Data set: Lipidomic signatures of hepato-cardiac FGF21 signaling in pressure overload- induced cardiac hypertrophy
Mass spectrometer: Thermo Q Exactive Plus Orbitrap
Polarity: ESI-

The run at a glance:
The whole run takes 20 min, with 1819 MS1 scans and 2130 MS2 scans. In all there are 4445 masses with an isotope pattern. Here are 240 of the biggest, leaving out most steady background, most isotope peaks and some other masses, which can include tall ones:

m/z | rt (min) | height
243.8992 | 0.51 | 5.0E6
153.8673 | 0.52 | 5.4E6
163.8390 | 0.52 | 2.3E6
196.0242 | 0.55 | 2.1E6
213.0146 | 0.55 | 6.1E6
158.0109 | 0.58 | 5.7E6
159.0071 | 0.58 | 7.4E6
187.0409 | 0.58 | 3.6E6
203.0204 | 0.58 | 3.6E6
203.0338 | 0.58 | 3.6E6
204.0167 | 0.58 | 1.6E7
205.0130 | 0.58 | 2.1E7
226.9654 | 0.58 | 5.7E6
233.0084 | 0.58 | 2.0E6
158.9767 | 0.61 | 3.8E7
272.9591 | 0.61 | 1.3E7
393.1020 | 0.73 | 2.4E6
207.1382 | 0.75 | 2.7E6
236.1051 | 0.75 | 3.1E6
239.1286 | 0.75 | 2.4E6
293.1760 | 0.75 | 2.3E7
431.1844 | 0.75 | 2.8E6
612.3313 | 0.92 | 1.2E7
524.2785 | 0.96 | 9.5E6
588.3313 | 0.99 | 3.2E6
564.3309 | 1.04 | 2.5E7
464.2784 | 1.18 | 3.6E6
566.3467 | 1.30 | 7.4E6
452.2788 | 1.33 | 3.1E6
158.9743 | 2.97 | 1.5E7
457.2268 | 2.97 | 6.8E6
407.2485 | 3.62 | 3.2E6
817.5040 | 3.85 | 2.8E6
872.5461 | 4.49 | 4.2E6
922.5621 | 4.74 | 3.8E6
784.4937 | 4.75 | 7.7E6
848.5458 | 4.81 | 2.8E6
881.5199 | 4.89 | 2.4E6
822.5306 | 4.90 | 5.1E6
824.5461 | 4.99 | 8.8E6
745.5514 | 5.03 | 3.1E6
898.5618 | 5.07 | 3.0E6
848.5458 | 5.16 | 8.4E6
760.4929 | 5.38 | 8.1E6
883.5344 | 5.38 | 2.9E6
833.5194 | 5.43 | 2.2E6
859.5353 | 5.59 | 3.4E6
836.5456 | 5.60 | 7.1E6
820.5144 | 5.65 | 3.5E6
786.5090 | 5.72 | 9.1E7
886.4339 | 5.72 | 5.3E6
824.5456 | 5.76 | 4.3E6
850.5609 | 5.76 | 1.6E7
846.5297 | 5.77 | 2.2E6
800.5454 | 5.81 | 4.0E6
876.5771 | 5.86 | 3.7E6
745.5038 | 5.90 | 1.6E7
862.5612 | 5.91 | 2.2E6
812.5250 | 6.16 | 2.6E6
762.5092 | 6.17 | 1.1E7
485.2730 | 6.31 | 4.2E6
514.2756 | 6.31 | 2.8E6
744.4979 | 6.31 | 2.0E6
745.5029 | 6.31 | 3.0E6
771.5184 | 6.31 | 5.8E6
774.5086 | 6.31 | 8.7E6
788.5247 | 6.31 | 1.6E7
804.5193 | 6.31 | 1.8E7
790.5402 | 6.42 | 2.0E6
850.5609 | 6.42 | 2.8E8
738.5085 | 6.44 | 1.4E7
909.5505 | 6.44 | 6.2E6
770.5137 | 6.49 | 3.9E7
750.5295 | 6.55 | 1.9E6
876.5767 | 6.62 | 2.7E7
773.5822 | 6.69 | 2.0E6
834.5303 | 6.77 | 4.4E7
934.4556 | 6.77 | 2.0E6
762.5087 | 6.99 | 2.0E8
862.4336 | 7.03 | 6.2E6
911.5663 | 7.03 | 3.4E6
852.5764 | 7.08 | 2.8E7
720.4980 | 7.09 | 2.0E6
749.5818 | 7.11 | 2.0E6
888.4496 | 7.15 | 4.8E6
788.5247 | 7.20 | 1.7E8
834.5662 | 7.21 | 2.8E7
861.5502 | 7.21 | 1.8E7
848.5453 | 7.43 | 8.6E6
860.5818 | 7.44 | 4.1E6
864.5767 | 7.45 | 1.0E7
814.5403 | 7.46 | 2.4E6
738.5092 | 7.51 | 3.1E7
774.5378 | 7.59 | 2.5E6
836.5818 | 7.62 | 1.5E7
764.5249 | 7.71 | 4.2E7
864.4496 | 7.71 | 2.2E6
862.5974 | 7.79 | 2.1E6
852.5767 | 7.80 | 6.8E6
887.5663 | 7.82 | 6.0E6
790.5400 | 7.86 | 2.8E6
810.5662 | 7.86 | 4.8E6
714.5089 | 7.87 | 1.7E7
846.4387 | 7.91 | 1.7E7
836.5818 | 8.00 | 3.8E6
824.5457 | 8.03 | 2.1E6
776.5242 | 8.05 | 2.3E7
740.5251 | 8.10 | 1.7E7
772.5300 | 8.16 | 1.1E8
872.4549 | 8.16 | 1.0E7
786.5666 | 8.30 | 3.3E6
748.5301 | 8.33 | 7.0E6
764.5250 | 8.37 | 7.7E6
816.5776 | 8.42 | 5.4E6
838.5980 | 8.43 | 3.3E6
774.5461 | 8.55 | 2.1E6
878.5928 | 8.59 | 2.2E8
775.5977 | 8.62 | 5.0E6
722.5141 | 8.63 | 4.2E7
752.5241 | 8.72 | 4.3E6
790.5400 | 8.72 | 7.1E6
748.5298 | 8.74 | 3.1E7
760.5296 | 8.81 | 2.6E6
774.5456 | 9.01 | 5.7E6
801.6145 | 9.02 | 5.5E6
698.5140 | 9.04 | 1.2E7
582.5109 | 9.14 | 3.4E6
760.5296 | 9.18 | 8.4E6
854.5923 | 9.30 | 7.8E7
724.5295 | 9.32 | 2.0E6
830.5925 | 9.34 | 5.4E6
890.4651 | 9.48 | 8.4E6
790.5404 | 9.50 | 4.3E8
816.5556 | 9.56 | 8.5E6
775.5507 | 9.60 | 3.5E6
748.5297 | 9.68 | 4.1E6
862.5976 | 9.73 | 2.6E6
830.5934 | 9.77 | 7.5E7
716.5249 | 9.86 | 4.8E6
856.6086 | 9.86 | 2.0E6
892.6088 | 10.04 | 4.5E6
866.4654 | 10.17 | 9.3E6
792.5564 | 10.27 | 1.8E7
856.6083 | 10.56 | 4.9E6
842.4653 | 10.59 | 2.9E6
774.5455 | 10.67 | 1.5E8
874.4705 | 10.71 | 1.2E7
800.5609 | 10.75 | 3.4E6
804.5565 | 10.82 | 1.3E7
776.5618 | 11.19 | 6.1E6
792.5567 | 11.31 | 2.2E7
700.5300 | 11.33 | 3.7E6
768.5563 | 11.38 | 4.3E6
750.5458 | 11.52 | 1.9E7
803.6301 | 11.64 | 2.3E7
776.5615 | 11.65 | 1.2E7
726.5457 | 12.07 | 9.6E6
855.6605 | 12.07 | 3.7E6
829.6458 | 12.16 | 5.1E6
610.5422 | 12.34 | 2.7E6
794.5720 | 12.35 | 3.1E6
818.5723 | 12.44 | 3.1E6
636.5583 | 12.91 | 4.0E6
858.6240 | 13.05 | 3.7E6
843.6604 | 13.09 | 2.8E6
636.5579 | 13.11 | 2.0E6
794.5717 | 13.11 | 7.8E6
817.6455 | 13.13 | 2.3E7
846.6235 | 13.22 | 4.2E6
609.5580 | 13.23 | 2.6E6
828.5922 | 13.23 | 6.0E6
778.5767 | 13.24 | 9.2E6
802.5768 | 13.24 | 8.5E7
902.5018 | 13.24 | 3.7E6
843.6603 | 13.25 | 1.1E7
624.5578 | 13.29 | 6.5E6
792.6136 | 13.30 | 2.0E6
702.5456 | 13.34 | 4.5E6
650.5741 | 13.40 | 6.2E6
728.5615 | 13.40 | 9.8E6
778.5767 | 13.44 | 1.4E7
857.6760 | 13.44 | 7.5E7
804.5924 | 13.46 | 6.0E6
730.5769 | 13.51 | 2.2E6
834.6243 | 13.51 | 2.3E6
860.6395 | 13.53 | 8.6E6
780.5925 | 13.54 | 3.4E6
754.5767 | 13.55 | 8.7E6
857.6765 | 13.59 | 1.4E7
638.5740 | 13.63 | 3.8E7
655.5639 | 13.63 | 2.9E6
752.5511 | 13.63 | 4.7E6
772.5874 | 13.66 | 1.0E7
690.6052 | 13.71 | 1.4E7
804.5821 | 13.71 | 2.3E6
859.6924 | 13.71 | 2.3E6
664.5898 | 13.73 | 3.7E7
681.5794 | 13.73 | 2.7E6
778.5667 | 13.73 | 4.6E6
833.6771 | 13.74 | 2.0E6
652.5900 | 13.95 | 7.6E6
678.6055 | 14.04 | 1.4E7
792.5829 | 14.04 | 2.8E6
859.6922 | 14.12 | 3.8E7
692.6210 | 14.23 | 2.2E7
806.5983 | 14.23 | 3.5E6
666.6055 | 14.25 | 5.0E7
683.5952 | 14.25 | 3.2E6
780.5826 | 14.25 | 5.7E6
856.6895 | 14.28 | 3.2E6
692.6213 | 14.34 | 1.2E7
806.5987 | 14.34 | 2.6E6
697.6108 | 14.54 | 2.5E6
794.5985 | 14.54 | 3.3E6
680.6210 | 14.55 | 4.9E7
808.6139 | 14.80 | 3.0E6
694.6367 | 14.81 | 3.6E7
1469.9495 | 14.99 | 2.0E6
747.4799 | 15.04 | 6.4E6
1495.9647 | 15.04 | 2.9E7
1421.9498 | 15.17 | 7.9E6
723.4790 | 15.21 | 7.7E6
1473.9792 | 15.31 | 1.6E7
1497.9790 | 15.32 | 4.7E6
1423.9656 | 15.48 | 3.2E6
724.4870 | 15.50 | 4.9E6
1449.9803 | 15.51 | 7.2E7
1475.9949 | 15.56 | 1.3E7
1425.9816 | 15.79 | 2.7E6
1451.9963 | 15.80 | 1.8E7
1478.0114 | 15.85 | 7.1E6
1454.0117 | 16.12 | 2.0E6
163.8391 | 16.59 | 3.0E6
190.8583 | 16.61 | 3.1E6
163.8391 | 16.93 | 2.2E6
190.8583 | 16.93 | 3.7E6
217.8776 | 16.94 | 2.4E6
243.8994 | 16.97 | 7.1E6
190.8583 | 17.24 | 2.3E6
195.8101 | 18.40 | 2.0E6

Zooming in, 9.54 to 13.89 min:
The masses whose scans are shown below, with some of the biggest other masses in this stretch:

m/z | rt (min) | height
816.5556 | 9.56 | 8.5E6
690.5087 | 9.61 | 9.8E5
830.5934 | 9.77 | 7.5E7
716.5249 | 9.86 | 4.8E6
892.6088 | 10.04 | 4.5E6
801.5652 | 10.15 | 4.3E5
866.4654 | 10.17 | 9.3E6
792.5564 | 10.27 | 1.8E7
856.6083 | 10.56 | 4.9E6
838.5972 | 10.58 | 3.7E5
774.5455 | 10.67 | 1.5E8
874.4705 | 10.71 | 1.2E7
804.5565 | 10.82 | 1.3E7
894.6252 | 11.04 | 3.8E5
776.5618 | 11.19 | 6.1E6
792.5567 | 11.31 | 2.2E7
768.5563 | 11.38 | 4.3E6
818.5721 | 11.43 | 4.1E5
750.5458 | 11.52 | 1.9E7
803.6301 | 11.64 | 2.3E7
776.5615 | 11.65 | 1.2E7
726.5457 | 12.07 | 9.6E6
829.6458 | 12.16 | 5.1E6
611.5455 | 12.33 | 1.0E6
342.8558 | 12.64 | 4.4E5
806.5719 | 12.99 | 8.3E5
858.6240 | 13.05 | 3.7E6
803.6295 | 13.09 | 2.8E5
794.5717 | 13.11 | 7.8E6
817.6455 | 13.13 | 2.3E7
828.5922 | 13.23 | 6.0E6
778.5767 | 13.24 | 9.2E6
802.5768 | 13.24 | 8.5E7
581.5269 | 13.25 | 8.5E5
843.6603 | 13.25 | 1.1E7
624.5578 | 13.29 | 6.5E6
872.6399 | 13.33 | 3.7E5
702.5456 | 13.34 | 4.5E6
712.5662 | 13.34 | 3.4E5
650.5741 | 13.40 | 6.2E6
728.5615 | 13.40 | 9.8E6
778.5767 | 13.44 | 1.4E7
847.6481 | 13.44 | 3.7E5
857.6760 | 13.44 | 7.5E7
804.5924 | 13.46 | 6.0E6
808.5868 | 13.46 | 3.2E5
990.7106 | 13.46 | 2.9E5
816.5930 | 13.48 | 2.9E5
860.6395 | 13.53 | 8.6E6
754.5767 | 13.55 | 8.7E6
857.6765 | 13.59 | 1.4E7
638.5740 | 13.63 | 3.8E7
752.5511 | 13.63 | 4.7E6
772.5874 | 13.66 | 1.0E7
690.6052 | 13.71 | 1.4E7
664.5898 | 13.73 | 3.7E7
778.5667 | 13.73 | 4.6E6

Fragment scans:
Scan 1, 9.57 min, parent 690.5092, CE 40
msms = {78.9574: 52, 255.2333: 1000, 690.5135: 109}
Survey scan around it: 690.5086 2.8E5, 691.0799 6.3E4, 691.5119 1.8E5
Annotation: Composition C37H73NO8P-; not identified further. Class: Glycerophospholipids.
Fragment ions: 255.2333 = C16H31O2- | 690.5135 = precursor

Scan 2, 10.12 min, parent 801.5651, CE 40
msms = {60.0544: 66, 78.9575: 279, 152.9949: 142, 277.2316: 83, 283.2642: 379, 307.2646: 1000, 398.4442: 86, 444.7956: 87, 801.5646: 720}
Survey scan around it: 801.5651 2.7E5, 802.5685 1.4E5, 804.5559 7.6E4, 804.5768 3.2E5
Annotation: [M-H]- of PG 18:0_20:2, C44H83O10P (rule-based lipid annotation).
Fragment ions: 152.9949 = C3H6O5P- | 283.2642 = C18H35O2- | 307.2646 = C20H35O2- | 801.5646 = precursor

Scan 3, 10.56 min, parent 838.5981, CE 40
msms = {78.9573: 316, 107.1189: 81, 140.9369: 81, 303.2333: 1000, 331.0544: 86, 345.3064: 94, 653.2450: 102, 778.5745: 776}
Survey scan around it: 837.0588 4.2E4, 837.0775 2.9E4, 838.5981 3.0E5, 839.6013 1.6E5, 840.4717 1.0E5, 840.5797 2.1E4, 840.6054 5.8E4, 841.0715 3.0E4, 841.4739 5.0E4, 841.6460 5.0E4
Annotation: Likely the lipid PC O-38:5 (C46H84NO7P, [M+HCOO]-).
Fragment ions: 303.2333 = C20H31O2- | 778.5745 = C45H81NO7P- (loss of C2H4O2)

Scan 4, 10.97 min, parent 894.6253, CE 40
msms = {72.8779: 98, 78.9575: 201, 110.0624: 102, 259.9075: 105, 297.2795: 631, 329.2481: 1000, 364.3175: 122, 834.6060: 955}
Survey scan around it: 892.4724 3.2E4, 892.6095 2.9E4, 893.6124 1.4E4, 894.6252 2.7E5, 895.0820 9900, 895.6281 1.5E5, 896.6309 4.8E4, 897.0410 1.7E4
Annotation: Likely formula C49H88NO8P ([M+HCOO]-, ion C50H89NO10P-). Class: Glycerophospholipids.
Fragment ions: 297.2795 = C19H37O2- | 329.2481 = C22H33O2-

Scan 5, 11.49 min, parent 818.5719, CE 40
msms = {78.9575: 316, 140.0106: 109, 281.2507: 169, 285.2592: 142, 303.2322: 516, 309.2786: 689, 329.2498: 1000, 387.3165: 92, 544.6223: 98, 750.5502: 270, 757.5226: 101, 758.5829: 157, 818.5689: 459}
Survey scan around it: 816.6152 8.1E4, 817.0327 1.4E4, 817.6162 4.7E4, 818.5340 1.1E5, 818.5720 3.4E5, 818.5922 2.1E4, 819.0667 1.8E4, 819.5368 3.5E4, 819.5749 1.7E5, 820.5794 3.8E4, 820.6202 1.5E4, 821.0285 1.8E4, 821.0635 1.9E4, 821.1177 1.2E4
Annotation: Fragments are those of a phosphatidylethanolamine. Mass fits PE 20:1_22:5, C47H82NO8P, as [M-H]-.
Fragment ions: 140.0106 = C6H4O4-• | 285.2592 = C21H33- | 303.2322 = C20H31O2- | 309.2786 = C20H37O2- | 818.5689 = precursor

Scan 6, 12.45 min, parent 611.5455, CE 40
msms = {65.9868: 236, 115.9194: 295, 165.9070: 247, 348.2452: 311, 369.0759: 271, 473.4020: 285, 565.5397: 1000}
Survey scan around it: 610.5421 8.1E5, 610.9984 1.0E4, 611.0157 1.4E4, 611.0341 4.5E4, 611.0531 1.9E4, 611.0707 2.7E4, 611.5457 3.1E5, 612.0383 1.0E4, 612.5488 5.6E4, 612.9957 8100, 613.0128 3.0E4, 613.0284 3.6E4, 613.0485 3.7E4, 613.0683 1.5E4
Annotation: Likely inorganic or metal-containing ion.

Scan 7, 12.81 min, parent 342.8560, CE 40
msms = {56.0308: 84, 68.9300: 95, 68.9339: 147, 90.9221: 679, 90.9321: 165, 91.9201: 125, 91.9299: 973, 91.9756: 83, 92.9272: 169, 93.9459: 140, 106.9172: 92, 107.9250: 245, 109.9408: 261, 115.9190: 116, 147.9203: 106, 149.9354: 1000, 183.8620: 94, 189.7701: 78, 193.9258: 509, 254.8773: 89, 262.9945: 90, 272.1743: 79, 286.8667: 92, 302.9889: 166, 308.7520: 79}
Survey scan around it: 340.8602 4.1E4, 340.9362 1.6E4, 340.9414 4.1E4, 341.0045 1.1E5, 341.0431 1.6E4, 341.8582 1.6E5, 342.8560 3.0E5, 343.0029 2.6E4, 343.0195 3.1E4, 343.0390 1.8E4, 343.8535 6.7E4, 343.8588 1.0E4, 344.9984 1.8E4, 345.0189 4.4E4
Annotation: Likely inorganic or metal-containing ion.

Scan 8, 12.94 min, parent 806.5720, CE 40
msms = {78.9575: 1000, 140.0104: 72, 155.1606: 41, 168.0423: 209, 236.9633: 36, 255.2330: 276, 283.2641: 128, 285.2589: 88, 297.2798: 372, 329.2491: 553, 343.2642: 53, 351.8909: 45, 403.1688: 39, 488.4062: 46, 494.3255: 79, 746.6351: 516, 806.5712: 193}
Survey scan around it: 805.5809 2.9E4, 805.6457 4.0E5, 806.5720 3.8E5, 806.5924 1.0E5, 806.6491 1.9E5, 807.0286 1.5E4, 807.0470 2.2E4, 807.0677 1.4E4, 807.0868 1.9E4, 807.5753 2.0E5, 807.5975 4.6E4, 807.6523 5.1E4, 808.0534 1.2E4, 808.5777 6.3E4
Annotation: phosphatidylethanolamine; PE 19:0_22:5; C46H82NO8P; [M-H]-.
Fragment ions: 168.0423 = C4H11NO4P- | 255.2330 = C16H31O2- | 283.2641 = C18H35O2- | 285.2589 = C21H33- | 297.2798 = C19H37O2- | 329.2491 = C22H33O2- | 343.2642 = C23H35O2- | 494.3255 = C24H49NO7P- | 806.5712 = precursor

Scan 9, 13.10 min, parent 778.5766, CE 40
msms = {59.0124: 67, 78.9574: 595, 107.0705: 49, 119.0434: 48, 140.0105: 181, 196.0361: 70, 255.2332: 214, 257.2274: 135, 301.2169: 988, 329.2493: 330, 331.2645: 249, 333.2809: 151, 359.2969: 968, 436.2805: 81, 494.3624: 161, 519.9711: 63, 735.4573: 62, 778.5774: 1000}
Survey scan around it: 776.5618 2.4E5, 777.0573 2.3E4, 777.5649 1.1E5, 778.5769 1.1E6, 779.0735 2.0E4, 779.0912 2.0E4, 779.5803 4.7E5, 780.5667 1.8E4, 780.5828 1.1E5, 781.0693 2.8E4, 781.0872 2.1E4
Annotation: Likely formula C45H82NO7P ([M-H]-, ion C45H81NO7P-). Class: Glycerophospholipids.
Fragment ions: 107.0705 = C4H11O3- | 140.0105 = C6H4O4-• | 255.2332 = C16H31O2- | 257.2274 = C19H29- | 301.2169 = C20H29O2- | 331.2645 = C22H35O2- | 494.3624 = C25H53NO6P- | 778.5774 = precursor

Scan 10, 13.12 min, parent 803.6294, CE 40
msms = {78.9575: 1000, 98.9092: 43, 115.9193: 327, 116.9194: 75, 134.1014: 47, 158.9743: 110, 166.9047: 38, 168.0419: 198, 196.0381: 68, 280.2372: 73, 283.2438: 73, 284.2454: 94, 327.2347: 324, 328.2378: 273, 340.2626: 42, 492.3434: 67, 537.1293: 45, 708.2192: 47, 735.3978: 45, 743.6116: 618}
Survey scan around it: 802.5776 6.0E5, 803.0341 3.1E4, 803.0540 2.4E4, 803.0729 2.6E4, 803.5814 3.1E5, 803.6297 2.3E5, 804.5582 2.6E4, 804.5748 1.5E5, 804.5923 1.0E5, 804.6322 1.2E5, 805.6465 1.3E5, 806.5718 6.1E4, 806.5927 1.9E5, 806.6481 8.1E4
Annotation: Composition C44H88N2O8P-; not identified further. The spectrum may be mixed.

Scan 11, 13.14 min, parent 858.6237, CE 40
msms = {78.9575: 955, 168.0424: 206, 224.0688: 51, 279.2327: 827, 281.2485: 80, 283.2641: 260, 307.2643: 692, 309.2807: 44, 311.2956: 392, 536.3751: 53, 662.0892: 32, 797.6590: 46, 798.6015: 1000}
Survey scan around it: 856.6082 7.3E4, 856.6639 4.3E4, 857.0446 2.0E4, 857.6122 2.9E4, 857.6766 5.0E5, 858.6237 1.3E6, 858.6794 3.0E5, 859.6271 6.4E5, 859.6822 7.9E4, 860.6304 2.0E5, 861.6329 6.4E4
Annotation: Level 3: PC 38:2 | C46H88NO8P | [M+HCOO]-.
Fragment ions: 168.0424 = C4H11NO4P- | 224.0688 = C7H15NO5P- | 279.2327 = C18H31O2- | 281.2485 = C18H33O2- | 283.2641 = C18H35O2- | 307.2643 = C20H35O2- | 311.2956 = C20H39O2- | 798.6015 = C45H85NO8P- (loss of C2H4O2)

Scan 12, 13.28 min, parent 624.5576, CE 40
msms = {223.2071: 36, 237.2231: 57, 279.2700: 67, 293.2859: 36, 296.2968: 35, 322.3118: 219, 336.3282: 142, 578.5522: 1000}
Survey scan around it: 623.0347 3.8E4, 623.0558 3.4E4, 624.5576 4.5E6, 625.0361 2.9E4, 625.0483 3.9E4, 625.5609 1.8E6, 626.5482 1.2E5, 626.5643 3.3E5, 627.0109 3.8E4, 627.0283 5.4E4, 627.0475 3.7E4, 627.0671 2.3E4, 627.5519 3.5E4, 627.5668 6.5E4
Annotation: Composition C38H74NO5-; not identified further. Class: Sphingolipids.
Fragment ions: 237.2231 = C16H29O- | 279.2700 = C19H35O- | 322.3118 = C21H40NO- | 578.5522 = C37H72NO3- (loss of CH2O2)

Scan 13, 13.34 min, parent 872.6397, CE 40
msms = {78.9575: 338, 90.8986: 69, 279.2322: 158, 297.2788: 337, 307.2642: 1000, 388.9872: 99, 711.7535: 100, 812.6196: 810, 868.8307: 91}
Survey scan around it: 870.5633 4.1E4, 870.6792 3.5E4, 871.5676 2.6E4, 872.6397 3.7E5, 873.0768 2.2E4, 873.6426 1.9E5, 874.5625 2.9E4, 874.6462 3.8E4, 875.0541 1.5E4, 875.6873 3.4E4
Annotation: phosphatidylcholine; PC 19:0_20:2; C47H90NO8P; [M+HCOO]-.
Fragment ions: 279.2322 = C18H31O2- | 297.2788 = C19H37O2- | 307.2642 = C20H35O2-

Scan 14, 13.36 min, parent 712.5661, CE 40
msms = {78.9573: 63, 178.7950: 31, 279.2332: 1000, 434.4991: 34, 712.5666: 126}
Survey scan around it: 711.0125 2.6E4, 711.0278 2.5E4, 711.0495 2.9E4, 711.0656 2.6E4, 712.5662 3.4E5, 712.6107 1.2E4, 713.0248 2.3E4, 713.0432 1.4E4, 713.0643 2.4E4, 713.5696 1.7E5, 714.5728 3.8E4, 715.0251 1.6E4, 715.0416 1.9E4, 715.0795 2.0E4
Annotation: Ion formula probably C41H79NO6P-. This ion alone may not settle the call.
Fragment ions: 279.2332 = C18H31O2- | 712.5666 = precursor

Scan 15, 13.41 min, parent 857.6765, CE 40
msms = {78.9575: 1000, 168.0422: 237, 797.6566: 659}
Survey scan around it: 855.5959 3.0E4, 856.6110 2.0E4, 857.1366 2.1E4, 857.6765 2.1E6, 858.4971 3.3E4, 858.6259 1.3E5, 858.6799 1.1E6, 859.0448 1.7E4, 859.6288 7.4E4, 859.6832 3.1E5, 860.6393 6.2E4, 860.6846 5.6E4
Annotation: Lipid: SM 42:2;O2 (C47H93N2O6P, [M+HCOO]-).
Fragment ions: 168.0422 = C4H11NO4P-

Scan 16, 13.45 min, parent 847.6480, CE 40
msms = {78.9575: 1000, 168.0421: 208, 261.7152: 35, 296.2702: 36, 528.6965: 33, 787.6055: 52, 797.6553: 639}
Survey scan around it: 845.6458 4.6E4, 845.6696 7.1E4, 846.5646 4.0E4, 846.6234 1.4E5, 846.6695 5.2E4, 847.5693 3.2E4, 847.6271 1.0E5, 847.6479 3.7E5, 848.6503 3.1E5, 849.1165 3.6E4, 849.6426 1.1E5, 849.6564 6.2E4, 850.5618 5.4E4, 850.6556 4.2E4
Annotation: Comes out with scan 15, and the two masses fit one molecule, C47H93N2O6P, as [M+HCOO]- there and [M+Cl]- here. So this ion is probably C47H93ClN2O6P-.

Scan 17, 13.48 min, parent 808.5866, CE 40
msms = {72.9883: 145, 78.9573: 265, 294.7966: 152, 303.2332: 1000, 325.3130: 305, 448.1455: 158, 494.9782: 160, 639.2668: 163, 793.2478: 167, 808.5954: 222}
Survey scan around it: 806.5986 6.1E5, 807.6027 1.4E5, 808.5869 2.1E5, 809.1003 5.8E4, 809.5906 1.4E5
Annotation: Ion formula probably C46H83NO8P-.

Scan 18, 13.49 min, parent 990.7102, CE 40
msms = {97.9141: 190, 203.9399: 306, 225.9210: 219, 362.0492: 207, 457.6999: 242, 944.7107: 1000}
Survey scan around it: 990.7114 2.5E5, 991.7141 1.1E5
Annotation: Ion formula probably C53H100NO15-. A better scan would help confirm this.

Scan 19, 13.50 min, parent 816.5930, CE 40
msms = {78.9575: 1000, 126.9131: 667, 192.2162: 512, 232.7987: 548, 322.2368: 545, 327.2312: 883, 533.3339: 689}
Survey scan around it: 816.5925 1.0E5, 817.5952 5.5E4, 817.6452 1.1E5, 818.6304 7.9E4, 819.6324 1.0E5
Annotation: Ion formula probably C48H83NO7P-. Some main peaks are unassigned, so the spectrum may be mixed.

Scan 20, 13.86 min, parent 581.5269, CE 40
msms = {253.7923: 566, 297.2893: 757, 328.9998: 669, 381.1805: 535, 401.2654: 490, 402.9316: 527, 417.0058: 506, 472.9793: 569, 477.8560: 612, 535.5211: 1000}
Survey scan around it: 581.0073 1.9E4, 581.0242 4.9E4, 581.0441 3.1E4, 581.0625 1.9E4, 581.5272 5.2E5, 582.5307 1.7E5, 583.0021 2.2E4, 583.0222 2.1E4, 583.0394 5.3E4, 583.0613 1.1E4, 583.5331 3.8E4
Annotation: Ion formula probably C35H69N2O4-. Some main peaks are unassigned, so the spectrum may be mixed.

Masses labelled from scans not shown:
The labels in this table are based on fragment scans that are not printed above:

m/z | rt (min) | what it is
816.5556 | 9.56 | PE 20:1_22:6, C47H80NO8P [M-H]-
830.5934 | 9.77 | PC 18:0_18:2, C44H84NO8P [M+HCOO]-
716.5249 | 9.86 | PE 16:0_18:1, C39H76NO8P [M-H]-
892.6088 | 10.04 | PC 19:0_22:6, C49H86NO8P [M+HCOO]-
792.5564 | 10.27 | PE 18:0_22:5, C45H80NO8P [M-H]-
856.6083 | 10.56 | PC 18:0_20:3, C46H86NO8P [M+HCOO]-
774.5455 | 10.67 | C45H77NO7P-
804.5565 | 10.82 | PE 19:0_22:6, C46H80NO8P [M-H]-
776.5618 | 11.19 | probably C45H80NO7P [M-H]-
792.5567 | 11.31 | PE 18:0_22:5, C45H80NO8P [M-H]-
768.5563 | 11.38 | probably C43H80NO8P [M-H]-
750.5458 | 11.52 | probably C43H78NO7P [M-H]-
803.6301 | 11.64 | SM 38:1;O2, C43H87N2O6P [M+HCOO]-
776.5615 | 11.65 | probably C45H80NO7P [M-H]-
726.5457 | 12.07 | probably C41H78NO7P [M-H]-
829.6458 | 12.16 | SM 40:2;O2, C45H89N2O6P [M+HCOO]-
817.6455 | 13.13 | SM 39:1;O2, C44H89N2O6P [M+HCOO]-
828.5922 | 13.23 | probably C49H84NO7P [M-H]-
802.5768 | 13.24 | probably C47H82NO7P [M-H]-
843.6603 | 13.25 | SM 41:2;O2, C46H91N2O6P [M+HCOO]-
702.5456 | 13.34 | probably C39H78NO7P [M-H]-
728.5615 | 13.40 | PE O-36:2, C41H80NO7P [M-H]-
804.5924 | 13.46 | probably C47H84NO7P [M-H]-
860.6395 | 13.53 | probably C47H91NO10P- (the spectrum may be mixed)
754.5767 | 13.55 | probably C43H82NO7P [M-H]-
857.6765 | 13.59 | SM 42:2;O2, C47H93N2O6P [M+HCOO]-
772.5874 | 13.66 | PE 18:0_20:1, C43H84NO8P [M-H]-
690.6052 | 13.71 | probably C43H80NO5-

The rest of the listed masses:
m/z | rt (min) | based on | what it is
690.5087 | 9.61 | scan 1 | C37H73NO8P-
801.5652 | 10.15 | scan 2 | PG 18:0_20:2 or its isomer BMP, C44H83O10P [M-H]-
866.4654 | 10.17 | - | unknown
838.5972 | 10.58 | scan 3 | likely PC O-38:5, C46H84NO7P [M+HCOO]-
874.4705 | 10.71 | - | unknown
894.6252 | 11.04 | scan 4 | probably C49H88NO8P [M+HCOO]-
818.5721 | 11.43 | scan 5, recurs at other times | PE 20:1_22:5, C47H82NO8P [M-H]- (perhaps background, or a peak's tail)
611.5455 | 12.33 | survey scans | probably an isotope peak of 610.5422
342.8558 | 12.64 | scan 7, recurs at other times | probably an inorganic or metal-containing ion (perhaps background, or a peak's tail)
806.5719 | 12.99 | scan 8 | PE 19:0_22:5, C46H82NO8P [M-H]-
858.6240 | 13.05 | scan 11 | PC 38:2, C46H88NO8P [M+HCOO]-
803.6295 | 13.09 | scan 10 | probably C44H88N2O8P- (the spectrum may be mixed)
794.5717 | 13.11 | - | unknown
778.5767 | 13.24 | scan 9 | probably C45H82NO7P [M-H]-
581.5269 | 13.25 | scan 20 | tentatively C35H69N2O4- (the spectrum may be mixed)
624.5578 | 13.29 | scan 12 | C38H74NO5-
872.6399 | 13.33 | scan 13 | PC 19:0_20:2, C47H90NO8P [M+HCOO]-
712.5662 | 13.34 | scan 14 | tentatively C41H79NO6P-
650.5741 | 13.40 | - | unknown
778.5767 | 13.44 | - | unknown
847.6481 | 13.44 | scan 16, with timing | probably [M+Cl]- of the molecule that gives 857.6760 (SM 42:2;O2)
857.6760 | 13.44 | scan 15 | SM 42:2;O2, C47H93N2O6P [M+HCOO]-
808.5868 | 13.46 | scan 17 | tentatively C46H83NO8P-
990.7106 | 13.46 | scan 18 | tentatively C53H100NO15-
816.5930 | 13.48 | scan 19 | tentatively C48H83NO7P- (the spectrum may be mixed)
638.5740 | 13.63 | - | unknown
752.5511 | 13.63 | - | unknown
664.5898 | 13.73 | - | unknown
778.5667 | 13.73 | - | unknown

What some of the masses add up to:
- At 13.44 min, 2 masses probably come from one molecule, SM 42:2;O2 (C47H93N2O6P): 857.6760 [M+HCOO]- and 847.6481 [M+Cl]-.